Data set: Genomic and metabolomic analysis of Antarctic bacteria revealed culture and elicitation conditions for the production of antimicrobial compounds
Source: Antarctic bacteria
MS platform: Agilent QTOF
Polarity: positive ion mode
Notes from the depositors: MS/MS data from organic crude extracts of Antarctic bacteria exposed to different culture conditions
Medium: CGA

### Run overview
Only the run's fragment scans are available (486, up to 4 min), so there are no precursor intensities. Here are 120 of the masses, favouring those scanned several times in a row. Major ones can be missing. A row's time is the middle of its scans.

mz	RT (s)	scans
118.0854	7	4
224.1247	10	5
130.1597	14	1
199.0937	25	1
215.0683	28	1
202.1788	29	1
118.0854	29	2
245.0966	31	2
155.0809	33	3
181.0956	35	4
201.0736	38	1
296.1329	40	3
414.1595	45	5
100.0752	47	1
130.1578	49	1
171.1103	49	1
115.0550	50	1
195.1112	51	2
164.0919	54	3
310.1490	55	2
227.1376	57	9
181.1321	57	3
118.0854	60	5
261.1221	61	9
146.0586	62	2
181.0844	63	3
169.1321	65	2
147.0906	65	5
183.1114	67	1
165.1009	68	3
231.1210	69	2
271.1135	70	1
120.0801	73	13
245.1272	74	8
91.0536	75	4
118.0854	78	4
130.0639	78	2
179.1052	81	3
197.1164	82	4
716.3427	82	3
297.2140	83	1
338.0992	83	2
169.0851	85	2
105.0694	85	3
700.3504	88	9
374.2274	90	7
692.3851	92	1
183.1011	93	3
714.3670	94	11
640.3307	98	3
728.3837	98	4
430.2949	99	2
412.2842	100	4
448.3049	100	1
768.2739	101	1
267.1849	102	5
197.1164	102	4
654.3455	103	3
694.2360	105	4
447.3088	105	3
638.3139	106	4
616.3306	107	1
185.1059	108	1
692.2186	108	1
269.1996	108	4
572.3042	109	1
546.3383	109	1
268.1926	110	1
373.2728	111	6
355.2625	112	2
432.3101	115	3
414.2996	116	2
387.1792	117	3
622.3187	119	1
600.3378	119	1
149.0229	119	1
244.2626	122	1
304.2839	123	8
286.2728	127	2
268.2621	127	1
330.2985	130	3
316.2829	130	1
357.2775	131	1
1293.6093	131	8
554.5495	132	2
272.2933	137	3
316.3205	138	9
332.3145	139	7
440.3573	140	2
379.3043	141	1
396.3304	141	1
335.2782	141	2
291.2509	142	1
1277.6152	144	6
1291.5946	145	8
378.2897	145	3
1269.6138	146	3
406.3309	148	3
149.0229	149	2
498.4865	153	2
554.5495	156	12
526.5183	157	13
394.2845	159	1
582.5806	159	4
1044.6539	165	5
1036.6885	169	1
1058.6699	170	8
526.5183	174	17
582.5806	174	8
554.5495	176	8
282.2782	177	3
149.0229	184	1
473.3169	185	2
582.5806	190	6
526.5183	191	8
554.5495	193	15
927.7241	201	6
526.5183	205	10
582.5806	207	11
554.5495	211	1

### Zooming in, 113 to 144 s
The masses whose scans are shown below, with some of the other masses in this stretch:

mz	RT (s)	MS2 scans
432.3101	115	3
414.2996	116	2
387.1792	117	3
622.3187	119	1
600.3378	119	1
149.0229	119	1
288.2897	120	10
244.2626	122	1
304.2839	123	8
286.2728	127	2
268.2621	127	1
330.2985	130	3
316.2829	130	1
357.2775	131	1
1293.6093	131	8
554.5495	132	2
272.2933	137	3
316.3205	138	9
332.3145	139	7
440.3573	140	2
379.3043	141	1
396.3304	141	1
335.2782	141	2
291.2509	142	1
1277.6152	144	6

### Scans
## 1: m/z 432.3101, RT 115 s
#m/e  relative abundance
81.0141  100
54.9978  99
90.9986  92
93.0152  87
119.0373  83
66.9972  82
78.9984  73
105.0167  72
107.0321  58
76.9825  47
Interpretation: Ion formula C26H42NO4+; adduct and structure open. This scan alone may not settle the call. Much of the strong signal is not assigned to this ion.

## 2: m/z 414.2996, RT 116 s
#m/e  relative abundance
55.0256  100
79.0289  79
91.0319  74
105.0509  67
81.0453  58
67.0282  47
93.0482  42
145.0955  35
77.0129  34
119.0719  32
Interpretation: Ion formula C26H40NO3+; adduct and structure open. This scan alone may not settle the call. Much of the strong signal is not assigned to this ion.

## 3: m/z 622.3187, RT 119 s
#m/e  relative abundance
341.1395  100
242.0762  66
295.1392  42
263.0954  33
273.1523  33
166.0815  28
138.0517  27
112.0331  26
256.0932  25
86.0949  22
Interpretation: Low-mass fragments fit 86.0949 C5H12N+. No confident formula. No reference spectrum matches.

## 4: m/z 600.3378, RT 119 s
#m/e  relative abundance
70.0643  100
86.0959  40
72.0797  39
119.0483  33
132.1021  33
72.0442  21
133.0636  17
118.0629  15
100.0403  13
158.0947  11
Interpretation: Low-mass fragments fit 100.0403 C4H6NO2+, 86.0959 C5H12N+, 72.0797 C4H10N+, 72.0442 C3H6NO+, 70.0643 C4H8N+. No confident formula. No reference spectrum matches.

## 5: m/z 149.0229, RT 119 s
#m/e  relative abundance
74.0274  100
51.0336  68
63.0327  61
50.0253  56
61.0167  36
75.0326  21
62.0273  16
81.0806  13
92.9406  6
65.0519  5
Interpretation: Ion formula probably C8H5O3+. Much of the strong signal is not assigned to this ion.

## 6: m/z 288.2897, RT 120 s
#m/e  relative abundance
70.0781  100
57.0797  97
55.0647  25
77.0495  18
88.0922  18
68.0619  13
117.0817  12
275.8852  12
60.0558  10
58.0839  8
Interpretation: Ion formula probably C17H38NO2+. This scan alone may not settle the call. Much of the strong signal is not assigned to this ion.

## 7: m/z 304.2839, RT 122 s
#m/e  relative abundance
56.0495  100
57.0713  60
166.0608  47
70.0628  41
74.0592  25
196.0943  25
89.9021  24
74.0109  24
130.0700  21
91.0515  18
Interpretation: Ion formula probably C17H38NO3+.

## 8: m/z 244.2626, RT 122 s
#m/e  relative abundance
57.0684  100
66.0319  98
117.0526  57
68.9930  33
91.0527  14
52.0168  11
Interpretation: Ion formula probably C15H34NO+. Much of the strong signal is not assigned to this ion.

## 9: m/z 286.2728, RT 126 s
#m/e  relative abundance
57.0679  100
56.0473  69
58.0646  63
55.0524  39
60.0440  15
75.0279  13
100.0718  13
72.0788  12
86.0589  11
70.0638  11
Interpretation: Ion formula C17H36NO2+; adduct and structure open. This scan alone may not settle the call. Much of the strong signal is not assigned to this ion.

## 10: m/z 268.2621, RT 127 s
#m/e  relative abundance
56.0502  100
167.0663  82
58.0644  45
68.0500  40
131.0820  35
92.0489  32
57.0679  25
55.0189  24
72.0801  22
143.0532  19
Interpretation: Ion formula probably C17H34NO+. Estimated probability 0.64.
Fragment ions:
72.0801 C4H10N+ loss of C13H24O
68.0500 C4H6N+
58.0644 C3H8N+
56.0502 C3H6N+
55.0189 C3H3O+

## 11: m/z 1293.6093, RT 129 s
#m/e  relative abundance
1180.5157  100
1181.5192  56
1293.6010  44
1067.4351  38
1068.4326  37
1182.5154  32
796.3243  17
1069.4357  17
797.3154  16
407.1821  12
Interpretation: [M+Na]+ of C62H86N12O17; a weak lead is Actinomycin X0(beta), Cc1c2oc3c(C)ccc(C(=O)NC4C(=O)NC(C(C)C)C(=O)N5CCCC5C(=O)N(C)CC(=O)N(C)C(C(C)C)C(=O)OC4C)c3nc-2c(C(=O)NC2C(=O)NC(C(C)C)C(=O)N3CC(O)CC3C(=O)N(C)CC(=O)N(C)C(C(C)C)C(=O)OC2C)c(N)c1=O or something close to it. Estimated probability 0.53.
Possible structures for C62H86N12O17 [M+Na]+ (probability):
Actinomycin X0(beta), Cc1c2oc3c(C)ccc(C(=O)NC4C(=O)NC(C(C)C)C(=O)N5CCCC5C(=O)N(C)CC(=O)N(C)C(C(C)C)C(=O)OC4C)c3nc-2c(C(=O)NC2C(=O)NC(C(C)C)C(=O)N3CC(O)CC3C(=O)N(C)CC(=O)N(C)C(C(C)C)C(=O)OC2C)c(N)c1=O: 0.21
Cc1c2oc3c(C)ccc(C(=O)NC4C(=O)NC(C(C)C)C(=O)N5CC(O)CC5C(=O)N(C)CC(=O)N(C)C(C(C)C)C(=O)OC4C)c3nc-2c(C(=O)NC2C(=O)NC(C(C)C)C(=O)N3CCCC3C(=O)N(C)CC(=O)N(C)C(C(C)C)C(=O)OC2C)c(N)c1=O: 0.07
none of these: 0.72

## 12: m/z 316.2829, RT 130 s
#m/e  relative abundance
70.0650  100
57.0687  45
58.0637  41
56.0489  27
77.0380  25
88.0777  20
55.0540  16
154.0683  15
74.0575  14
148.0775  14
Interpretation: Ion formula C18H38NO3+; adduct and structure open. Estimated probability 0.99.
Fragment ions:
77.0380 C6H5+
70.0650 C4H8N+
58.0637 C3H8N+
57.0687 C4H9+
56.0489 C3H6N+
55.0540 C4H7+

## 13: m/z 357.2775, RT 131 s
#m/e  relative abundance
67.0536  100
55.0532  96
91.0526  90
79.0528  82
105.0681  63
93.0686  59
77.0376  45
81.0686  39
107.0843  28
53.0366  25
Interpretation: Ion formula probably C24H37O2+. Estimated probability 0.56.
Fragment ions:
107.0843 C8H11+
105.0681 C8H9+
93.0686 C7H9+
91.0526 C7H7+
81.0686 C6H9+
79.0528 C6H7+
77.0376 C6H5+
67.0536 C5H7+
55.0532 C4H7+

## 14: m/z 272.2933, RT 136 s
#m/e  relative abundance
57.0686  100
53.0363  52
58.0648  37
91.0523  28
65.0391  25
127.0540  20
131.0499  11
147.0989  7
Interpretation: Ion formula probably C17H38NO+. This scan alone may not settle the call. Estimated probability 0.77.
Fragment ions:
58.0648 C3H8N+
57.0686 C4H9+

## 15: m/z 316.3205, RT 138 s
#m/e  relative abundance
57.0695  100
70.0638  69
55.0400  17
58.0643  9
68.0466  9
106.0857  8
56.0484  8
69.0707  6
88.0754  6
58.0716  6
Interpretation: [M+H]+ of C19H41NO2; a weak lead is 2-[2-hydroxyethyl(pentadecyl)amino]ethanol, CCCCCCCCCCCCCCCN(CCO)CCO or something close to it. Estimated probability 0.55. Class: Organonitrogen compounds.
Fragment ions:
106.0857 C4H12NO2+
88.0754 C4H10NO+
70.0638 C4H8N+
69.0707 C5H9+
58.0643 C3H8N+
57.0695 C4H9+
56.0484 C3H6N+

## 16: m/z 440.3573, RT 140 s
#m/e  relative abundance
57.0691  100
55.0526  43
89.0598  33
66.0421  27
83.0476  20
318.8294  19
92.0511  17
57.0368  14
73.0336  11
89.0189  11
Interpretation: [M+NH4]+ of C22H46O7; probably CCCCCCCCCCOCCOCCOCCOCCOCCOCCO or a near isomer. Estimated probability 0.70.
Fragment ions:
89.0598 C4H9O2+
83.0476 C5H7O+
57.0691 C4H9+
55.0526 C4H7+

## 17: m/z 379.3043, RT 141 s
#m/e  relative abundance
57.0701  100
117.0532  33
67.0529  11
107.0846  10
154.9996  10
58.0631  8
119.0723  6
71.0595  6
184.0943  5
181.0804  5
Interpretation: Ion formula probably C20H43O6+. This ion alone may not settle the call. Estimated probability 0.75.
Fragment ions:
117.0532 C5H9O3+
107.0846 C8H11+
67.0529 C5H7+
57.0701 C4H9+

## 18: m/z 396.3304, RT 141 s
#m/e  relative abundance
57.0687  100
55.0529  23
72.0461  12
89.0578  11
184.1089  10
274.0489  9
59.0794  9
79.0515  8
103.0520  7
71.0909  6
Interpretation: Ion C20H46NO6+, likely [M+NH4]+ of C20H42O6; structure open. Estimated probability 0.72. Class: Organooxygen compounds. This scan alone may not settle the call.
Fragment ions:
89.0578 C4H9O2+
57.0687 C4H9+
55.0529 C4H7+
Possible structures for C20H42O6 [M+NH4]+ (probability):
2-[2-[2-[2-(2-decoxyethoxy)ethoxy]ethoxy]ethoxy]ethanol, CCCCCCCCCCOCCOCCOCCOCCOCCO: 0.27
CCCCCCC(C)CCOCCOCCOCCOCCOCCO: 0.04
none of these: 0.69

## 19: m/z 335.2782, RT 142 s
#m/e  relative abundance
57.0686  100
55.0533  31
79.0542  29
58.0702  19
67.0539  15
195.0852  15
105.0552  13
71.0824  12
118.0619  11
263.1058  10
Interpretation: Ion C18H39O5+, likely [M+H]+ of C18H38O5; structure open. Estimated probability 0.92. Class: Organooxygen compounds. This scan alone may not settle the call.
Fragment ions:
105.0552 C4H9O3+
79.0542 C6H7+
67.0539 C5H7+
57.0686 C4H9+
55.0533 C4H7+
Possible structures for C18H38O5 [M+H]+ (probability):
2-[2-[2-(2-decoxyethoxy)ethoxy]ethoxy]ethanol, CCCCCCCCCCOCCOCCOCCOCCO: 0.42
2-[2-[2-[2-(3-methylnonoxy)ethoxy]ethoxy]ethoxy]ethanol, CCCCCCC(C)CCOCCOCCOCCOCCO: 0.05
none of these: 0.53

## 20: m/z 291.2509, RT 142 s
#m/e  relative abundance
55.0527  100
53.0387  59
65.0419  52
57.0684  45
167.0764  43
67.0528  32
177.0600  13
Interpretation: Ion formula probably C16H35O4+. This scan alone may not settle the call. Estimated probability 0.72.
Fragment ions:
67.0528 C5H7+
57.0684 C4H9+
55.0527 C4H7+
53.0387 C4H5+

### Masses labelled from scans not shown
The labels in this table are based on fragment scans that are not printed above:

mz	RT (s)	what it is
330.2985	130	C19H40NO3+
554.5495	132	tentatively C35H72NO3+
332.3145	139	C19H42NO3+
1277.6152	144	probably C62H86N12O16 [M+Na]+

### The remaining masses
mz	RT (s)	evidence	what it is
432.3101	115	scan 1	probably C26H42NO4+ (the spectrum may be mixed)
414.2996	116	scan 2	probably C26H40NO3+ (the spectrum may be mixed)
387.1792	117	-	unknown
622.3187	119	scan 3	unknown
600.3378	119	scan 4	unknown
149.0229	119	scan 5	tentatively C8H5O3+ (the spectrum may be mixed)
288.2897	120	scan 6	tentatively C17H38NO2+ (the spectrum may be mixed)
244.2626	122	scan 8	tentatively C15H34NO+ (the spectrum may be mixed)
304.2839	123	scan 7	tentatively C17H38NO3+
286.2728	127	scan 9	probably C17H36NO2+ (the spectrum may be mixed)
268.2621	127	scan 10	tentatively C17H34NO+
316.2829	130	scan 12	C18H38NO3+
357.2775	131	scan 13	tentatively C24H37O2+
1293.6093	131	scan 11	tentatively Actinomycin X0(beta) or an isomer, C62H86N12O17 [M+Na]+
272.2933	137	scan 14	tentatively C17H38NO+
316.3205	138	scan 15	tentatively 2-[2-hydroxyethyl(pentadecyl)amino]ethanol or an isomer, C19H41NO2 [M+H]+, usually a lab contaminant
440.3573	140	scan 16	likely CCCCCCCCCCOCCOCCOCCOCCOCCOCCO or an isomer, C22H46O7 [M+NH4]+, usually a lab contaminant
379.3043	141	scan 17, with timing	probably [M+H]+ of the molecule that gives 396.3304 (C20H42O6)
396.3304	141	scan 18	probably C20H42O6 [M+NH4]+
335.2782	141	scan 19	probably C18H38O5 [M+H]+
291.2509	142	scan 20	tentatively C16H35O4+

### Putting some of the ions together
- At 141 s, 2 masses probably come from one molecule, C20H42O6: 396.3304 [M+NH4]+ and 379.3043 [M+H]+.